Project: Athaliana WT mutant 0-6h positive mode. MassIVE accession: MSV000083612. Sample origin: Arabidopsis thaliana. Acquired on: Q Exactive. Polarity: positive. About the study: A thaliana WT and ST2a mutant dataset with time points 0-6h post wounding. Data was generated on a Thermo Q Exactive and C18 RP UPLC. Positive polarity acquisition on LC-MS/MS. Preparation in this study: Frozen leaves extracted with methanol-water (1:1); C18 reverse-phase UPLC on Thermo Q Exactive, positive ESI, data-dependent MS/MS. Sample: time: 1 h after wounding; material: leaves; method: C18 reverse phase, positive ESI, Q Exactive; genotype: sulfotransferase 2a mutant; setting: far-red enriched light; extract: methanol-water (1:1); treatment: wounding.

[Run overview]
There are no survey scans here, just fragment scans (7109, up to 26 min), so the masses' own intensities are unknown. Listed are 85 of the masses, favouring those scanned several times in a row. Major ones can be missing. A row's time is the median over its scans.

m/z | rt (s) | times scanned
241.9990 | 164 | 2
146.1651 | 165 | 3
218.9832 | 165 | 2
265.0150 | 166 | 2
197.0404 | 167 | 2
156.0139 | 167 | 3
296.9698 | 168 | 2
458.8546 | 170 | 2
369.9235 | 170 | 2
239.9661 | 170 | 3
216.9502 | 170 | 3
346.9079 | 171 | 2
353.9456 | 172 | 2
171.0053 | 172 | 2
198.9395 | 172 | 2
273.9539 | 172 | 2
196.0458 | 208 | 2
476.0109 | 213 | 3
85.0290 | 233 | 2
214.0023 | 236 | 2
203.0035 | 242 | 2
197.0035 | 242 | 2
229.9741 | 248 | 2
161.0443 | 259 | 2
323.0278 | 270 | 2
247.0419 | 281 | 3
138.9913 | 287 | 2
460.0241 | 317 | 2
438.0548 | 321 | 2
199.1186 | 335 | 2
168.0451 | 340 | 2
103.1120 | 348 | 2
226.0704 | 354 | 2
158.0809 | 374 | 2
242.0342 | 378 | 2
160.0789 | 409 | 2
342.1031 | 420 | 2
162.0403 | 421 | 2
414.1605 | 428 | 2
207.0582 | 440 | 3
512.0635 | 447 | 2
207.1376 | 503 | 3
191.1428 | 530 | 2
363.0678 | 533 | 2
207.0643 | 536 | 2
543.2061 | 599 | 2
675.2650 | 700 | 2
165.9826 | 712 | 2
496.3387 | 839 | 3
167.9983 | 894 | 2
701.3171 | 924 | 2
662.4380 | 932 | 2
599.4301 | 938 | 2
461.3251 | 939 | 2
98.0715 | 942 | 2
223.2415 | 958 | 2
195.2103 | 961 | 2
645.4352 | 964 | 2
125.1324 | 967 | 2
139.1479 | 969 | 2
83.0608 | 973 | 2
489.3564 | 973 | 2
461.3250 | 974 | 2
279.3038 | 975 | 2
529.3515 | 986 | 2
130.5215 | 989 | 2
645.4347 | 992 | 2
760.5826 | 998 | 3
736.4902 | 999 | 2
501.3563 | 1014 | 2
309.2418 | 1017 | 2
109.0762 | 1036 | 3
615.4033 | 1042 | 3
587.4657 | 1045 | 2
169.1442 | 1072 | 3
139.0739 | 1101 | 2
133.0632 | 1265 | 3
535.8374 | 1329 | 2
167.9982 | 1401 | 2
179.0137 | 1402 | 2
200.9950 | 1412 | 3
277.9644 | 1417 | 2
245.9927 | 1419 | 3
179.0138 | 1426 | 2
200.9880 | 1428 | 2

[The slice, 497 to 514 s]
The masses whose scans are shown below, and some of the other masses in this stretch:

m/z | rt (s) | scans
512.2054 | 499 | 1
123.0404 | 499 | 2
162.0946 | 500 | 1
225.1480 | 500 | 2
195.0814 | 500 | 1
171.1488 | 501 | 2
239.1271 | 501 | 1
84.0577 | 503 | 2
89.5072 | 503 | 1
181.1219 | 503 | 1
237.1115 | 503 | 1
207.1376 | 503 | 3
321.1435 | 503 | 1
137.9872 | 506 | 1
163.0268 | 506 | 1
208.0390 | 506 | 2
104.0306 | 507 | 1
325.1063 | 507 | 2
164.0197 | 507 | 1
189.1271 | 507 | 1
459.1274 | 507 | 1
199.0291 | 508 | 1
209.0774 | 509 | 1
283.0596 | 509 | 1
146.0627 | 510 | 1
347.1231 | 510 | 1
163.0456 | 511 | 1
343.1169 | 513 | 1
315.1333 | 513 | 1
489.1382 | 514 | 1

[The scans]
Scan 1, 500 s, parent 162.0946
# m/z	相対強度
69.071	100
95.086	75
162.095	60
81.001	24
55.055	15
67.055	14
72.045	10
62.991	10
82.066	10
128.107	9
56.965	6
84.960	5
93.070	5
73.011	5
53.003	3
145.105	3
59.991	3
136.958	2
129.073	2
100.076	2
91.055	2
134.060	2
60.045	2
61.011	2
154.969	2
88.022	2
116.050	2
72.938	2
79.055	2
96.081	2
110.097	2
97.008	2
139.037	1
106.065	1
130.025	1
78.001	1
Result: The ion is C7H16NOS+.
Peak assignments:
m/z 55.055 C4H7+
m/z 62.991 CH3OS+ loss of C6H13N
m/z 67.055 C5H7+
m/z 69.071 C5H9+ loss of C2H7NOS
m/z 72.045 C3H6NO+ loss of C4H10S
m/z 73.011 C3H5S+ loss of C4H11NO
m/z 82.066 C5H8N+
m/z 93.070 C7H9+
m/z 95.086 C7H11+
m/z 128.107 C7H14NO+ loss of H2S
m/z 162.095 C7H16NOS+ precursor

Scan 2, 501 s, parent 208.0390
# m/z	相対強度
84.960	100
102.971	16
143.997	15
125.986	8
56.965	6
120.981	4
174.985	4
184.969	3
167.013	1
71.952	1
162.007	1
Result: Likely inorganic or metal-containing ion.

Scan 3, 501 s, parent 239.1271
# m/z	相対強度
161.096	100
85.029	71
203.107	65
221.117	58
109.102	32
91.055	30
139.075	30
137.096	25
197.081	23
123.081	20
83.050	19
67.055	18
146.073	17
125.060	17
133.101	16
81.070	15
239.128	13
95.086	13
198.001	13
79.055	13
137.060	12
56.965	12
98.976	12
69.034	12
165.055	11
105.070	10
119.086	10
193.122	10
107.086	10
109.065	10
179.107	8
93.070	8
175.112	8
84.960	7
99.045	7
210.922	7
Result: Ion C13H19O4+, likely [M+H]+ of C13H18O4; structure open.
Peak assignments:
m/z 67.055 C5H7+
m/z 69.034 C4H5O+
m/z 79.055 C6H7+
m/z 81.070 C6H9+
m/z 83.050 C5H7O+
m/z 85.029 C4H5O2+
m/z 91.055 C7H7+
m/z 93.070 C7H9+
m/z 95.086 C7H11+
m/z 99.045 C5H7O2+
m/z 105.070 C8H9+
m/z 107.086 C8H11+
m/z 109.065 C7H9O+
m/z 109.102 C8H13+
m/z 119.086 C9H11+
m/z 123.081 C8H11O+
m/z 125.060 C7H9O2+
m/z 133.101 C10H13+
m/z 137.060 C8H9O2+
m/z 137.096 C9H13O+
m/z 139.075 C8H11O2+
m/z 146.073 C10H10O+•
m/z 161.096 C11H13O+ loss of C2H6O3
m/z 165.055 C9H9O3+ loss of C4H10O
m/z 175.112 C12H15O+ loss of CH2O2 + H2O
m/z 179.107 C11H15O2+ loss of C2H4O2
m/z 193.122 C12H17O2+ loss of CH2O2
m/z 197.081 C10H13O4+ loss of C3H6
m/z 203.107 C13H15O2+ loss of 2 H2O
m/z 221.117 C13H17O3+ loss of H2O
m/z 239.128 C13H19O4+ precursor

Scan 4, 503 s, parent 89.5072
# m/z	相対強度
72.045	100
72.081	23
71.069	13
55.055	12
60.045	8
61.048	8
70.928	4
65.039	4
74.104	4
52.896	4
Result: No annotation.

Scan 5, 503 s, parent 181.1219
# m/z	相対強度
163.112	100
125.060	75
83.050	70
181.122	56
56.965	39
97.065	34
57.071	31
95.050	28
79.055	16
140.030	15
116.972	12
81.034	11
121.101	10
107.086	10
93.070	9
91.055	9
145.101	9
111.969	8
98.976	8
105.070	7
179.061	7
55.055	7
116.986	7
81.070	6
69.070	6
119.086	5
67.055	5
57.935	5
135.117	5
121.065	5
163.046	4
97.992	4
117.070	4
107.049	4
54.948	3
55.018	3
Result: The ion is C11H17O2+.
Peak assignments:
m/z 55.055 C4H7+
m/z 57.071 C4H9+
m/z 67.055 C5H7+
m/z 69.070 C5H9+
m/z 79.055 C6H7+
m/z 81.034 C5H5O+
m/z 81.070 C6H9+
m/z 83.050 C5H7O+ loss of C6H10O
m/z 91.055 C7H7+ loss of C4H10O2
m/z 93.070 C7H9+ loss of C4H8O2
m/z 95.050 C6H7O+ loss of C5H10O
m/z 97.065 C6H9O+ loss of C5H8O
m/z 105.070 C8H9+ loss of C3H8O2
m/z 107.086 C8H11+ loss of C3H6O2
m/z 119.086 C9H11+ loss of C2H6O2
m/z 121.065 C8H9O+ loss of C3H8O
m/z 121.101 C9H13+ loss of C2H4O2
m/z 125.060 C7H9O2+ loss of C4H8
m/z 135.117 C10H15+ loss of CH2O2
m/z 145.101 C11H13+ loss of 2 H2O
m/z 163.112 C11H15O+ loss of H2O
m/z 181.122 C11H17O2+ precursor

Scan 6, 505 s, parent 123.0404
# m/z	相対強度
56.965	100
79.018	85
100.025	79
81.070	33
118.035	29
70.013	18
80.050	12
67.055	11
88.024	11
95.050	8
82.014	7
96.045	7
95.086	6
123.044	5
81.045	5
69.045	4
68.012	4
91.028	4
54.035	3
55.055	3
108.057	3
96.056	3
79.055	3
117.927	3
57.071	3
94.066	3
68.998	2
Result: Fragments with one fitting formula: 67.055 C5H7+.

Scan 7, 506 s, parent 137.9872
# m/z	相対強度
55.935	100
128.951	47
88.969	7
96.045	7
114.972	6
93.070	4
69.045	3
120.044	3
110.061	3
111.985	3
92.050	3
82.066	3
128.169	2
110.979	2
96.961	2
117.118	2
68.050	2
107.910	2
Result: Likely inorganic or metal-containing ion.

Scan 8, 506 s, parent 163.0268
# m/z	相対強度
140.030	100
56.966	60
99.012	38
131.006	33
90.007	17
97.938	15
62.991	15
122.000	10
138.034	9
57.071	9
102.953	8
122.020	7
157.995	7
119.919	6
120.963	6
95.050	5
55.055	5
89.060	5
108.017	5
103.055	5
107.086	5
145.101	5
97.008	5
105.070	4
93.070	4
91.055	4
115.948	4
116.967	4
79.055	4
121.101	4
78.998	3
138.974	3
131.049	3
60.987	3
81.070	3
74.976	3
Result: Precursor loses CH2O2 + H2O to 99.012. Fragments with one fitting formula: 55.055 C4H7+.

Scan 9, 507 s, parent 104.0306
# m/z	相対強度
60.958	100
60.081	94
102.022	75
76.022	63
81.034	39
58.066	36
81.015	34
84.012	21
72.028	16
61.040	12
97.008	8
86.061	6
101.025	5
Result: Not annotated.

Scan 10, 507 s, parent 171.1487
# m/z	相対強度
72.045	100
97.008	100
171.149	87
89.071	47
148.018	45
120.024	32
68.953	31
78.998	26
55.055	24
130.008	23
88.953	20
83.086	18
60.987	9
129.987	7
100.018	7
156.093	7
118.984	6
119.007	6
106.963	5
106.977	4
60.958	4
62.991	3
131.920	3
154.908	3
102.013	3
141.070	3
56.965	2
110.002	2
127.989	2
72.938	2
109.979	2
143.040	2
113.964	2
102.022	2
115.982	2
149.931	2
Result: Ion C9H19N2O+, likely [M+H]+ of C9H18N2O; structure open. Some main peaks are unassigned, so the spectrum may be mixed.

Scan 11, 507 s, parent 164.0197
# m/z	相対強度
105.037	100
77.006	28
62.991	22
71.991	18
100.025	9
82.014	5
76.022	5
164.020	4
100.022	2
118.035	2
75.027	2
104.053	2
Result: [M+H]+ of C5H9NOS2; a weak lead is Iberin, C[S+]([O-])CCCN=C=S or something close to it.
Peak assignments:
m/z 62.991 CH3OS+
m/z 71.991 C2H2NS+ loss of C3H8OS
m/z 76.022 C2H6NS+ loss of C3H4OS
m/z 77.006 C2H5OS+ loss of C3H5NS
m/z 105.037 C4H9OS+ loss of CHNS
m/z 164.020 C5H10NOS2+ precursor
Structure candidates for C5H9NOS2 [M+H]+, most likely first:
Iberin, C[S+]([O-])CCCN=C=S (46%)
not listed (54%)

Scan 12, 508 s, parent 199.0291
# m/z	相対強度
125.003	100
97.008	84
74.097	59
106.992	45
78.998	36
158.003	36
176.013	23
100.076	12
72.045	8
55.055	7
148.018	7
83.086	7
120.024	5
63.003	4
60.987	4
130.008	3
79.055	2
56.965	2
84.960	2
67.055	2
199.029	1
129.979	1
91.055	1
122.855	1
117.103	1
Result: Fragments with one fitting formula: 72.045 C3H6NO+, 55.055 C4H7+.

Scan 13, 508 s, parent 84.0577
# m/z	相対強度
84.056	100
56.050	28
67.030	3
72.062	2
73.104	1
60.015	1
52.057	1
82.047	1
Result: Fragments with one fitting formula: 67.030 C3H3N2+, 56.050 C3H6N+.

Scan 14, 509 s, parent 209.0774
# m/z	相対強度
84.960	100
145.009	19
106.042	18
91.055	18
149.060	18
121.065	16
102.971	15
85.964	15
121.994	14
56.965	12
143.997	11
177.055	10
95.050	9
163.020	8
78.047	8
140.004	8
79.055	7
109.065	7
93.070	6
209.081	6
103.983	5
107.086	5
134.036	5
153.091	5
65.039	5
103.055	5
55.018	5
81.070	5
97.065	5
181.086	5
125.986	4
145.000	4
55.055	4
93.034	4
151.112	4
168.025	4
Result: Fragments with one fitting formula: 109.065 C7H9O+, 107.086 C8H11+, 95.050 C6H7O+, 93.070 C7H9+, 79.055 C6H7+, 65.039 C5H5+.

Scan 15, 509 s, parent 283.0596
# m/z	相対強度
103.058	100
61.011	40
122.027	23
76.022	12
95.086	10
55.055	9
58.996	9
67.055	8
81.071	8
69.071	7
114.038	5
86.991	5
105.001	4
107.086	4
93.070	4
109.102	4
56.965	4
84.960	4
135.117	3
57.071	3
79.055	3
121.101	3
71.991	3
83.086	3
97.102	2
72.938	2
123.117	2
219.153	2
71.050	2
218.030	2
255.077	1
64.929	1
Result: Fragments with one fitting formula: 95.086 C7H11+, 81.071 C6H9+, 69.071 C5H9+, 67.055 C5H7+, 55.055 C4H7+. Candidate ion formulas, none certain: C8H15N2O7S+ 0.14.

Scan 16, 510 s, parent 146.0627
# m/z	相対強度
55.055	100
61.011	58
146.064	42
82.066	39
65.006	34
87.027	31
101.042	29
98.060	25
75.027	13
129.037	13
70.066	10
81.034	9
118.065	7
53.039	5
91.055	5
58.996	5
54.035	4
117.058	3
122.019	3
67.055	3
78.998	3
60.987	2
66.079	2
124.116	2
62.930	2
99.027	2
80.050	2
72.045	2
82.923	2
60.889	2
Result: Ion C6H12NOS+, likely [M+H]+ of C6H11NOS; structure open.
Peak assignments:
m/z 53.039 C4H5+ loss of C2H7NOS
m/z 55.055 C4H7+ loss of C2H5NOS
m/z 58.996 C2H3S+ loss of C4H9NO
m/z 61.011 C2H5S+ loss of C4H7NO
m/z 65.006 CH5OS+ loss of C5H7N
m/z 70.066 C4H8N+ loss of C2H4OS
m/z 75.027 C3H7S+ loss of C3H5NO
m/z 81.034 C5H5O+
m/z 82.066 C5H8N+ loss of CH4OS
m/z 87.027 C4H7S+ loss of C2H5NO
m/z 98.060 C5H8NO+ loss of CH4S
m/z 101.042 C5H9S+ loss of CH3NO
m/z 129.037 C6H9OS+ loss of NH3
m/z 146.064 C6H12NOS+ precursor

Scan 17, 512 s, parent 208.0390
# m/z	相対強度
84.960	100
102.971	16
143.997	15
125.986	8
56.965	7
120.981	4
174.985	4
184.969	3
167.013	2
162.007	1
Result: Likely inorganic or metal-containing ion.

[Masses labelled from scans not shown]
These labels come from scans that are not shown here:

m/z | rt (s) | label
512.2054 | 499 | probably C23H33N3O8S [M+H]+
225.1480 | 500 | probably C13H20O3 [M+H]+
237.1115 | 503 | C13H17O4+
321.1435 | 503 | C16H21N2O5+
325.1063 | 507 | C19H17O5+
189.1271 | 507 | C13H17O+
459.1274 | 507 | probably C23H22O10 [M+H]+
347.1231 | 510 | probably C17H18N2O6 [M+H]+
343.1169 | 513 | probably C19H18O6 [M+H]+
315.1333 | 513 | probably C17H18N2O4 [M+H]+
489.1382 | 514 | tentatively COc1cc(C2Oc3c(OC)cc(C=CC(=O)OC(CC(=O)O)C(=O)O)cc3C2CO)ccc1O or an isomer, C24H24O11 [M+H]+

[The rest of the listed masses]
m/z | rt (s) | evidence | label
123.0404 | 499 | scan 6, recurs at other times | unknown (perhaps background, or a peak's tail)
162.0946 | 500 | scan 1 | C7H16NOS+
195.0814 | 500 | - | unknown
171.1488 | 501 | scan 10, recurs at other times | probably C9H18N2O [M+H]+ (the spectrum may be mixed) (perhaps background, or a peak's tail)
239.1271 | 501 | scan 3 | probably C13H18O4 [M+H]+
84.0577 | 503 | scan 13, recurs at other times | unknown (perhaps background, or a peak's tail)
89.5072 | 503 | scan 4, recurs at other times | unknown (perhaps background, or a peak's tail)
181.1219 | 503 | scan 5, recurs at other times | C11H17O2+ (perhaps background, or a peak's tail)
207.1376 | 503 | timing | probably [M+H-H2O]+ of the molecule that gives 225.1480 (C13H20O3)
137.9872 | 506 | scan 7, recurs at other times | probably an inorganic or metal-containing ion (perhaps background, or a peak's tail)
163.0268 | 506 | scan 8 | unknown
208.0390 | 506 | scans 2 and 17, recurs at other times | probably an inorganic or metal-containing ion (perhaps background, or a peak's tail)
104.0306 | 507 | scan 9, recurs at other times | unknown (perhaps background, or a peak's tail)
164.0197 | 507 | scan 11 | tentatively Iberin or an isomer, C5H9NOS2 [M+H]+
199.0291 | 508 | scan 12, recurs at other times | unknown (perhaps background, or a peak's tail)
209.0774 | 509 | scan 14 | unknown
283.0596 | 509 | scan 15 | unknown
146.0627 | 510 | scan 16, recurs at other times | probably C6H11NOS [M+H]+ (perhaps background, or a peak's tail)
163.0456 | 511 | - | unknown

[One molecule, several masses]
- At 500 s, 2 masses probably come from one molecule, C13H20O3: 225.1480 [M+H]+ and 207.1376 [M+H-H2O]+.